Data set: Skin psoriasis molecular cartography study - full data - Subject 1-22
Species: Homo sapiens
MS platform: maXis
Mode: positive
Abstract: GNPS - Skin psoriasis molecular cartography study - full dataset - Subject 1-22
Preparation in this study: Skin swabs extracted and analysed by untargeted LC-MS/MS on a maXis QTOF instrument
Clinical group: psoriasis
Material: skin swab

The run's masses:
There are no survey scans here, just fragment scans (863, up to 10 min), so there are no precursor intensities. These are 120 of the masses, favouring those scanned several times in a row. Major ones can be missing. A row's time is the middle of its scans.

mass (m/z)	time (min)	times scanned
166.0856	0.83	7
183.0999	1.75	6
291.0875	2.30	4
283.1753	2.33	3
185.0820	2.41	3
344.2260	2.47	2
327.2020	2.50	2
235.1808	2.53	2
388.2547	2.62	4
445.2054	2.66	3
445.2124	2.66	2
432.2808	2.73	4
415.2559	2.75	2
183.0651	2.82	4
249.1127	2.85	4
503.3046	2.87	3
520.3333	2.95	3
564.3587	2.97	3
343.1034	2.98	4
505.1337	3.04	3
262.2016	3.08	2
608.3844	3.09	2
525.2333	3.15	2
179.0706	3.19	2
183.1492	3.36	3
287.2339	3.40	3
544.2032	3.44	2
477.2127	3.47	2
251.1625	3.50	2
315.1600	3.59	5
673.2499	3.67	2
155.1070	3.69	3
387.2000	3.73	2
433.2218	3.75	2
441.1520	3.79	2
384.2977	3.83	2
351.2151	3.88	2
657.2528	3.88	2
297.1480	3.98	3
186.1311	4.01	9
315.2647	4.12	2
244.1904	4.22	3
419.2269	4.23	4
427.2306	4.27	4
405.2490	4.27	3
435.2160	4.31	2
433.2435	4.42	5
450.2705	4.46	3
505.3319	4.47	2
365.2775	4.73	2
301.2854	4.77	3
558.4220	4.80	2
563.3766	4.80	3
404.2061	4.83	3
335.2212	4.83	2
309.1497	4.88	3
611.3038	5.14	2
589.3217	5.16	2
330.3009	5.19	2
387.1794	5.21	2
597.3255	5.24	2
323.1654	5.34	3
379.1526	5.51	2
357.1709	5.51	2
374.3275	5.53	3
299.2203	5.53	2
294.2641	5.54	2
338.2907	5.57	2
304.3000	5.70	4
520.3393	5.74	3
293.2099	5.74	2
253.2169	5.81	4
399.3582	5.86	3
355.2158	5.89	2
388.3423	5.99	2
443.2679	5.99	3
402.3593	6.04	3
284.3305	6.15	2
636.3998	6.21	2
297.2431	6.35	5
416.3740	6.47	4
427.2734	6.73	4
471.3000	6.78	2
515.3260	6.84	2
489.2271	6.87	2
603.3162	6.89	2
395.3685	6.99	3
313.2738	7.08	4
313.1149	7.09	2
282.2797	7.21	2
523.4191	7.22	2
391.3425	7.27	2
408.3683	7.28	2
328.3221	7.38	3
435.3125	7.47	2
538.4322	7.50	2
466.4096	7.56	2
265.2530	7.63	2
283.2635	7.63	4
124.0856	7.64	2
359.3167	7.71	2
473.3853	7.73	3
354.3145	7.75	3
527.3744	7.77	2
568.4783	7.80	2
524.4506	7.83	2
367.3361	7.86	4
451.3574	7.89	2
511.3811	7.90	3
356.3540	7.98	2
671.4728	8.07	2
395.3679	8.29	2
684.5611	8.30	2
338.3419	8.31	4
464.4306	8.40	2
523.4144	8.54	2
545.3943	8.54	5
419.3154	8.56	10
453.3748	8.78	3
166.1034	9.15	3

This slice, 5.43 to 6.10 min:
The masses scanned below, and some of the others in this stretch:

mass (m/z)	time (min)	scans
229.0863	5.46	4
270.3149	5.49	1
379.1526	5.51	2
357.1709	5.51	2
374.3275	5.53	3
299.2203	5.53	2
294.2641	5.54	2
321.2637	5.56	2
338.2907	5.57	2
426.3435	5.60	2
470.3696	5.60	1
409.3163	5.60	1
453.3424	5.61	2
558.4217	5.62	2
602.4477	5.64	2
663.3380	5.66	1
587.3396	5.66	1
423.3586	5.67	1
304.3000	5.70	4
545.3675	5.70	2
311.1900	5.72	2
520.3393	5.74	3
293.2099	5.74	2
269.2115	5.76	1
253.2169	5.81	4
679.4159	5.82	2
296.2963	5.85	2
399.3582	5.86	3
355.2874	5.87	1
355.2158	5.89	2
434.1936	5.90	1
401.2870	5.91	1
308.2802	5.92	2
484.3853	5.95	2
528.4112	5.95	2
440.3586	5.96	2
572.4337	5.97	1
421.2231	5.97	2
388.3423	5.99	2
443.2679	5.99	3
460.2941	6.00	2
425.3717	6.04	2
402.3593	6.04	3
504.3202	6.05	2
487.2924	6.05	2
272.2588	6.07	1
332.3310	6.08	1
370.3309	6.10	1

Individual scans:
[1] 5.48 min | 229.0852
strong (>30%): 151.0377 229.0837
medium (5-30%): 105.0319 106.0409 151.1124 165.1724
Tentatively oxybenzone, COc1ccc(C(=O)c2ccccc2)c(O)c1 or a related isomer (C14H12O3, [M+H]+). Likely class: Benzene and substituted derivatives.
Structure candidates for C14H12O3 [M+H]+, most likely first:
  oxybenzone, COc1ccc(C(=O)c2ccccc2)c(O)c1: 48%
  (2-hydroxy-5-methoxyphenyl)-phenylmethanone, COc1ccc(O)c(C(=O)c2ccccc2)c1: 7%
  (4-hydroxy-3-methoxyphenyl)-phenylmethanone, COc1cc(C(=O)c2ccccc2)ccc1O: 4%
  none of these: 41%
Peak formulas, by exact mass:
  m/z 106.0409 C7H6O+•
  m/z 151.0377 C8H7O3+ (loss of C6H6)
  m/z 229.0837 precursor

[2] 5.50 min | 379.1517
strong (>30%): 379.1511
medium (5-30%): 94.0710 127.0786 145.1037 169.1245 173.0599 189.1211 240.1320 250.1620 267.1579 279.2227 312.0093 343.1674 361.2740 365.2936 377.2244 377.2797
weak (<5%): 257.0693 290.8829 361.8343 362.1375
Composition C21H24NaO5+; not identified further. Another ion of the same compound would help confirm this.

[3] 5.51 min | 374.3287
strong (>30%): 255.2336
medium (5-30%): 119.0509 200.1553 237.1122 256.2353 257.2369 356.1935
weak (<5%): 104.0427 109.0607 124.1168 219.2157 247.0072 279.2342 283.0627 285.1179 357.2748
Ion formula probably C21H44NO4+. This scan alone may not settle the call.

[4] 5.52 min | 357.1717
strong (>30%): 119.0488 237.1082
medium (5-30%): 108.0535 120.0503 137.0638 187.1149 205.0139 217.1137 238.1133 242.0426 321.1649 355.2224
Ion formula probably C21H25O5+. This scan alone may not settle the call.

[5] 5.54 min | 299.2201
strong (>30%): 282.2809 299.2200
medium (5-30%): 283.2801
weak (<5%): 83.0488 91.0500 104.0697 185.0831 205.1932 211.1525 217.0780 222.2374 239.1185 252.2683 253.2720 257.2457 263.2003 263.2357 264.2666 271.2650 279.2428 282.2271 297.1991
Ion formula probably C17H31O4+. This scan alone may not settle the call.

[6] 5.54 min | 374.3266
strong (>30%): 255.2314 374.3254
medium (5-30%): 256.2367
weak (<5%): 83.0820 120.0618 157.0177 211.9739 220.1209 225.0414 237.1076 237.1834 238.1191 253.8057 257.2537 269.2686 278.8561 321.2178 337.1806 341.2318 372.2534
Ion formula probably C21H44NO4+. This scan alone may not settle the call.
Peak formulas, by exact mass:
  m/z 255.2314 C16H31O2+
  m/z 374.3254 precursor

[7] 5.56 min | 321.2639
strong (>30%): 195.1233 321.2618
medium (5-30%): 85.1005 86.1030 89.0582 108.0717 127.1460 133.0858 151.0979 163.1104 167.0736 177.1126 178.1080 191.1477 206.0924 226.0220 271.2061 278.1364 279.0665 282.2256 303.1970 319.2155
Ion formula probably C17H37O5+. Likely class: Organooxygen compounds.
Structure candidates for C17H36O5 [M+H]+, most likely first:
  2-[2-[2-(2-nonoxyethoxy)ethoxy]ethoxy]ethanol, CCCCCCCCCOCCOCCOCCOCCO: 19%
  2-[2-[2-[2-(2-methyloctoxy)ethoxy]ethoxy]ethoxy]ethanol, CCCCCCC(C)COCCOCCOCCOCCO: 4%
  none of these: 77%
Peak formulas, by exact mass:
  m/z 85.1005 C6H13+
  m/z 163.1104 C11H15O+
  m/z 195.1233 C8H19O5+
  m/z 321.2618 precursor

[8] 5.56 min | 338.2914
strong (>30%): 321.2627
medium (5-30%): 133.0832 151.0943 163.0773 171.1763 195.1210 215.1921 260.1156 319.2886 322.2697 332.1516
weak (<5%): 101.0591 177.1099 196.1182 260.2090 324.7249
No annotation.

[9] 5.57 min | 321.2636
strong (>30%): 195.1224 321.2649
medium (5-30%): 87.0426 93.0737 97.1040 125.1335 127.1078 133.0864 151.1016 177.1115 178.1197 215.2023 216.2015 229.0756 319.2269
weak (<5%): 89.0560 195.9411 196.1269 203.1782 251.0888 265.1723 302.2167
Ion C17H37O5+, likely [M+H]+ of C17H36O5; structure open.
Structure candidates for C17H36O5 [M+H]+, most likely first:
  2-[2-[2-(2-nonoxyethoxy)ethoxy]ethoxy]ethanol, CCCCCCCCCOCCOCCOCCOCCO: 34%
  2-[2-[2-(2-nonan-3-yloxyethoxy)ethoxy]ethoxy]ethanol, CCCCCCC(CC)OCCOCCOCCOCCO: 6%
  2-[2-[2-(2-nonan-4-yloxyethoxy)ethoxy]ethoxy]ethanol, CCCCCC(CCC)OCCOCCOCCOCCO: 5%
  2-[2-[2-[2-(2-methyloctoxy)ethoxy]ethoxy]ethoxy]ethanol, CCCCCCC(C)COCCOCCOCCOCCO: 4%
  2-[2-[2-(2-nonan-5-yloxyethoxy)ethoxy]ethoxy]ethanol, CCCCC(CCCC)OCCOCCOCCOCCO: 4%
  none of these: 47%
Peak formulas, by exact mass:
  m/z 125.1335 C9H17+
  m/z 195.1224 C8H19O5+
  m/z 203.1782 C15H23+
  m/z 321.2649 precursor

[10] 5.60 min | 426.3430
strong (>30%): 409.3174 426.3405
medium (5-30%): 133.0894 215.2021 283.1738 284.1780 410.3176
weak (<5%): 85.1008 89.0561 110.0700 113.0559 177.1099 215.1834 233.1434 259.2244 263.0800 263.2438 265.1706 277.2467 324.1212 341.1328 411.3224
Ion C21H48NO7+, likely [M+NH4]+ of C21H44O7; structure open. Likely class: Organooxygen compounds.
Structure candidates for C21H44O7 [M+NH4]+, most likely first:
  CCCCCCCCCOCCOCCOCCOCCOCCOCCO: 52%
  none of these: 48%
Peak formulas, by exact mass:
  m/z 85.1008 C6H13+
  m/z 283.1738 C12H27O7+
  m/z 409.3174 C21H45O7+ (loss of NH3)
  m/z 426.3405 precursor

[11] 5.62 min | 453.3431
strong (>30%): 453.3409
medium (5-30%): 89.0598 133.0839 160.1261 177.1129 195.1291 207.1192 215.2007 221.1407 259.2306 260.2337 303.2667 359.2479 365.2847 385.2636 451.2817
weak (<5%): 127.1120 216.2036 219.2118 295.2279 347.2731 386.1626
Composition C23H49O8+; not identified further. This scan alone may not settle the call.

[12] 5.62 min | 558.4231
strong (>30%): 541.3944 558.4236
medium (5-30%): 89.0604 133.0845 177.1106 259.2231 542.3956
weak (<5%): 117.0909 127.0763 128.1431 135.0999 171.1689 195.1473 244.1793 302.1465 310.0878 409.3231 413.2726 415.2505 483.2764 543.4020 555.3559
Ion C27H60NO10+, likely [M+NH4]+ of C27H56O10; structure open. Likely class: Organooxygen compounds. This scan alone may not settle the call.
Structure candidates for C27H56O10 [M+NH4]+, most likely first:
  CCCCCCCCCOCCOCCOCCOCCOCCOCCOCCOCCOCCO: 43%
  none of these: 57%
Peak formulas, by exact mass:
  m/z 89.0604 C4H9O2+
  m/z 117.0909 C6H13O2+
  m/z 127.0763 C7H11O2+
  m/z 133.0845 C6H13O3+
  m/z 177.1106 C8H17O4+
  m/z 302.1465 C10H24NO9+
  m/z 413.2726 C19H41O9+
  m/z 415.2505 C18H39O10+
  m/z 541.3944 C27H57O10+ (loss of NH3)
  m/z 558.4236 precursor

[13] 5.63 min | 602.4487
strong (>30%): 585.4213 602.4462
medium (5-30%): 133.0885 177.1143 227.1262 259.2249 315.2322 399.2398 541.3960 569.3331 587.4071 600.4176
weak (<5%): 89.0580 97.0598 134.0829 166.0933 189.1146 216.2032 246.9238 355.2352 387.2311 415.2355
Neutral losses: NH3 to 585.4213.

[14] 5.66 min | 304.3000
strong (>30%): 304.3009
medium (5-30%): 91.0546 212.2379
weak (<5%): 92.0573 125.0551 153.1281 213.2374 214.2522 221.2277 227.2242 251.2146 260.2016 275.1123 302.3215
[M]+ of C21H38N: Benzododecinium, CCCCCCCCCCCC[N+](C)(C)Cc1ccccc1, or an isomer much like it. Likely class: Benzene and substituted derivatives.
Peak formulas, by exact mass:
  m/z 91.0546 C7H7+
  m/z 212.2379 C14H30N+ (loss of C7H8)
  m/z 214.2522 C14H32N+ (loss of C7H6)
  m/z 221.2277 C16H29+ (loss of C5H9N)
  m/z 304.3009 precursor

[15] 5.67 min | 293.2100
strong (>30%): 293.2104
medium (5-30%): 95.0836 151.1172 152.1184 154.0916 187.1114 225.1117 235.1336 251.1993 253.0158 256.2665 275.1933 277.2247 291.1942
Ion formula probably C18H29O3+. This scan alone may not settle the call.

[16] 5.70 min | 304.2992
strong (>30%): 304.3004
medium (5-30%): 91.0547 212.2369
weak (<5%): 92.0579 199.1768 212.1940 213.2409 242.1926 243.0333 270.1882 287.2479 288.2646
Ion C21H38N+, likely [M]+ of C21H38N; structure open. Likely class: Benzene and substituted derivatives. This scan alone may not settle the call.
Peak formulas, by exact mass:
  m/z 91.0547 C7H7+
  m/z 212.2369 C14H30N+ (loss of C7H8)
  m/z 304.3004 precursor

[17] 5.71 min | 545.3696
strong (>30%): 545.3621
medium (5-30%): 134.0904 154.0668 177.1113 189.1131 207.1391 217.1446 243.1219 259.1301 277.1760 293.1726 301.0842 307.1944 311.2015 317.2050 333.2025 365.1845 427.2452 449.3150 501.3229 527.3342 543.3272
Ion formula probably C27H54NaO9+. Another ion of the same compound would help confirm this.

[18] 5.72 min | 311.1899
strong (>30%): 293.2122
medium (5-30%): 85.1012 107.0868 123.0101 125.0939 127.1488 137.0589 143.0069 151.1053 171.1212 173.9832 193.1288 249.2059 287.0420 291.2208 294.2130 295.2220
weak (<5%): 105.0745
Low-mass fragments fit 127.1488 C9H19+, 85.1012 C6H13+.

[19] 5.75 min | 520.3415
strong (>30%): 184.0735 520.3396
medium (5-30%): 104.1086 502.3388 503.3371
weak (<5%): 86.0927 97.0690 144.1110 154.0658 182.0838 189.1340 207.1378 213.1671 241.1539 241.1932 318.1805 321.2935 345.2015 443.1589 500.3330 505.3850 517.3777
Tentatively the lipid LPC 18:2 (C26H50NO7P, [M+H]+).
Peak formulas, by exact mass:
  m/z 154.0658 C11H8N+
  m/z 184.0735 C5H15NO4P+
  m/z 207.1378 C13H19O2+
  m/z 241.1932 C18H25+
  m/z 318.1805 C15H29NO4P+
  m/z 345.2015 C14H34O7P+
  m/z 520.3396 precursor

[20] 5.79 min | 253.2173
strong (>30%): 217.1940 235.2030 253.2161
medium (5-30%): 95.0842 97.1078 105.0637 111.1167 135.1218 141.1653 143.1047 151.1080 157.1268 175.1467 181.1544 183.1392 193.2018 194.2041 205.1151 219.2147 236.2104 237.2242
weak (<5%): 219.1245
Ion formula probably C16H29O2+.

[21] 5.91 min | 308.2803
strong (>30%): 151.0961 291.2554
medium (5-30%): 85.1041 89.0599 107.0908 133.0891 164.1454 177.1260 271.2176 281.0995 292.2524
Composition C16H38NO4+; not identified further. This scan alone may not settle the call.

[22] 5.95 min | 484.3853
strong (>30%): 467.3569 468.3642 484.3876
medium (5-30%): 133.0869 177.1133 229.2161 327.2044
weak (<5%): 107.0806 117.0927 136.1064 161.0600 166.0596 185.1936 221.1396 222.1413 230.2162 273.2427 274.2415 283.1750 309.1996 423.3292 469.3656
Ion C24H54NO8+, likely [M+NH4]+ of C24H50O8; structure open. Likely class: Organooxygen compounds.
Structure candidates for C24H50O8 [M+NH4]+, most likely first:
  CCCCCCCCCCOCCOCCOCCOCCOCCOCCOCCO: 48%
  CCCCCC(CCC)COCCOCCOCCOCCOCCOCCOCCO: 4%
  CC(C)CCCCCCCOCCOCCOCCOCCOCCOCCOCCO: 3%
  none of these: 45%
Peak formulas, by exact mass:
  m/z 133.0869 C6H13O3+
  m/z 177.1133 C8H17O4+
  m/z 221.1396 C10H21O5+
  m/z 229.2161 C14H29O2+
  m/z 283.1750 C12H27O7+
  m/z 423.3292 C22H47O7+ (loss of C2H7NO)
  m/z 467.3569 C24H51O8+ (loss of NH3)
  m/z 484.3876 precursor

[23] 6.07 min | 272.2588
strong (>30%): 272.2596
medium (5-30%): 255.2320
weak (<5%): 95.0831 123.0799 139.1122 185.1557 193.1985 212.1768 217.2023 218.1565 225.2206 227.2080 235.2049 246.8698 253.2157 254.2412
Composition C16H34NO2+; not identified further.
Structure candidates, most likely first:
  Myristoyl Ethanolamide, CCCCCCCCCCCCCC(=O)NCCO as [M+H]+: 8%
  5-hexadecanolide, CCCCCCCCCCCC1CCCC(=O)O1 as [M+NH4]+: 6%
  N-(2-hydroxyethyl)-4,4,6,6-tetramethyldecanamide, CCCCC(C)(C)CC(C)(C)CCC(=O)NCCO as [M+H]+: 4%
  none of these: 82%
Peak formulas, by exact mass:
  m/z 123.0799 C8H11O+
  m/z 139.1122 C9H15O+
  m/z 225.2206 C15H29O+ (loss of CH5NO)
  m/z 255.2320 C16H31O2+ (loss of NH3)
  m/z 272.2596 precursor

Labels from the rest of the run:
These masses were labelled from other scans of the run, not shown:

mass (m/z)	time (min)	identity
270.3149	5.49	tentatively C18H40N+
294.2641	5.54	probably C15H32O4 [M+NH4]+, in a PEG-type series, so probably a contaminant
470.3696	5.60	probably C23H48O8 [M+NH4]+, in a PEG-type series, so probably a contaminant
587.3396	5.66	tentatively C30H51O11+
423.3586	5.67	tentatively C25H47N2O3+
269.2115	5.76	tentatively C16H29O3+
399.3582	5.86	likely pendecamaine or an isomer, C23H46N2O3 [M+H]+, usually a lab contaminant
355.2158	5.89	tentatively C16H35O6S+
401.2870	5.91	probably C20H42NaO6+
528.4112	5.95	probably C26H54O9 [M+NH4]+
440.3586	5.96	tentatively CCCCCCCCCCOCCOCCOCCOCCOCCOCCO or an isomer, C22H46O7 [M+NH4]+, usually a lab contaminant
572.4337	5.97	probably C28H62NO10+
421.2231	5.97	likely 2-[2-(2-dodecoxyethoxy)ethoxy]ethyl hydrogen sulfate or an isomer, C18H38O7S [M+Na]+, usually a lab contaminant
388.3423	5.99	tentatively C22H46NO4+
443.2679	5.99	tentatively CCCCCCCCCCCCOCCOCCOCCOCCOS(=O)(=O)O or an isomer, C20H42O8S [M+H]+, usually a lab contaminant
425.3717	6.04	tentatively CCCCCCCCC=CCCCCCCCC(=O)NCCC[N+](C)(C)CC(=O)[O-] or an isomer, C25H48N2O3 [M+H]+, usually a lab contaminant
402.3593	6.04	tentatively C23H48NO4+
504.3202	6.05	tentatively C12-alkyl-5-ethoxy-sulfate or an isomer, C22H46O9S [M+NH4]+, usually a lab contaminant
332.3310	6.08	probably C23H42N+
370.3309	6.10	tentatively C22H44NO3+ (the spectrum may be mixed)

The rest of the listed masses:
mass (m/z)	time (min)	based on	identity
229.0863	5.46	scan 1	tentatively oxybenzone or an isomer, C14H12O3 [M+H]+
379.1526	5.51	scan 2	probably C21H24NaO5+
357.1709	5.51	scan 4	tentatively C21H25O5+
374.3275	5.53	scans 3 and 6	tentatively C21H44NO4+
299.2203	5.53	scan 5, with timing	tentatively C17H31O4+, though it may just be [M+Na]+ of the molecule that gives 294.2641 (C15H32O4)
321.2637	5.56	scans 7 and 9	probably C17H36O5 [M+H]+
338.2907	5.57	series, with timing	probably [M+NH4]+ of the molecule that gives 321.2637 (C17H36O5)
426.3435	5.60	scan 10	probably C21H44O7 [M+NH4]+, in a PEG-type series, so probably a contaminant
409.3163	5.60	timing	probably [M+H]+ of the molecule that gives 426.3435 (C21H44O7), in a PEG-type series, so probably a contaminant
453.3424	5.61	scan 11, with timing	probably [M+H]+ of the molecule that gives 470.3696 (C23H48O8), in a PEG-type series, so probably a contaminant
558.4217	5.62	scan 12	probably C27H56O10 [M+NH4]+
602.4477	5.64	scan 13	not assigned
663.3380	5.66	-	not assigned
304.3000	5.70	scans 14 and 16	Benzododecinium or an isomer, C21H38N [M]+, usually a lab contaminant
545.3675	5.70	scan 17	tentatively C27H54NaO9+
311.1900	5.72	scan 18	not assigned
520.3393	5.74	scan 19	tentatively LPC 18:2, C26H50NO7P [M+H]+
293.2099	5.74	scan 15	tentatively C18H29O3+
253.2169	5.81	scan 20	tentatively C16H29O2+
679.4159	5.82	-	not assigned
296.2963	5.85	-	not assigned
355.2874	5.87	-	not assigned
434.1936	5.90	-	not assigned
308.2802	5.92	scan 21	probably C16H38NO4+
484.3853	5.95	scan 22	probably C24H50O8 [M+NH4]+
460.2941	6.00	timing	probably [M+NH4]+ of the molecule that gives 443.2679 (tentatively CCCCCCCCCCCCOCCOCCOCCOCCOS(=O)(=O)O or an isomer), usually a lab contaminant
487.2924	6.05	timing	probably [M+H]+ of the molecule that gives 504.3202 (tentatively C12-alkyl-5-ethoxy-sulfate or an isomer), usually a lab contaminant
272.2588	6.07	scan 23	C16H34NO2+

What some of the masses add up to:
- At 5.56 min, 2 masses probably come from one molecule, C17H36O5: 321.2637 [M+H]+ and 338.2907 [M+NH4]+.
- At 5.60 min, 2 masses probably come from one molecule, C21H44O7, in a PEG-type series, so probably a contaminant: 426.3435 [M+NH4]+ and 409.3163 [M+H]+.
- At 5.60 min, 2 masses probably come from one molecule, C23H48O8, in a PEG-type series, so probably a contaminant: 470.3696 [M+NH4]+ and 453.3424 [M+H]+.
- At 5.99 min, 2 masses probably come from one molecule, tentatively CCCCCCCCCCCCOCCOCCOCCOCCOS(=O)(=O)O or an isomer (C20H42O8S), usually a lab contaminant: 443.2679 [M+H]+ and 460.2941 [M+NH4]+.
- At 6.05 min, 2 masses probably come from one molecule, tentatively C12-alkyl-5-ethoxy-sulfate or an isomer (C22H46O9S), usually a lab contaminant: 504.3202 [M+NH4]+ and 487.2924 [M+H]+.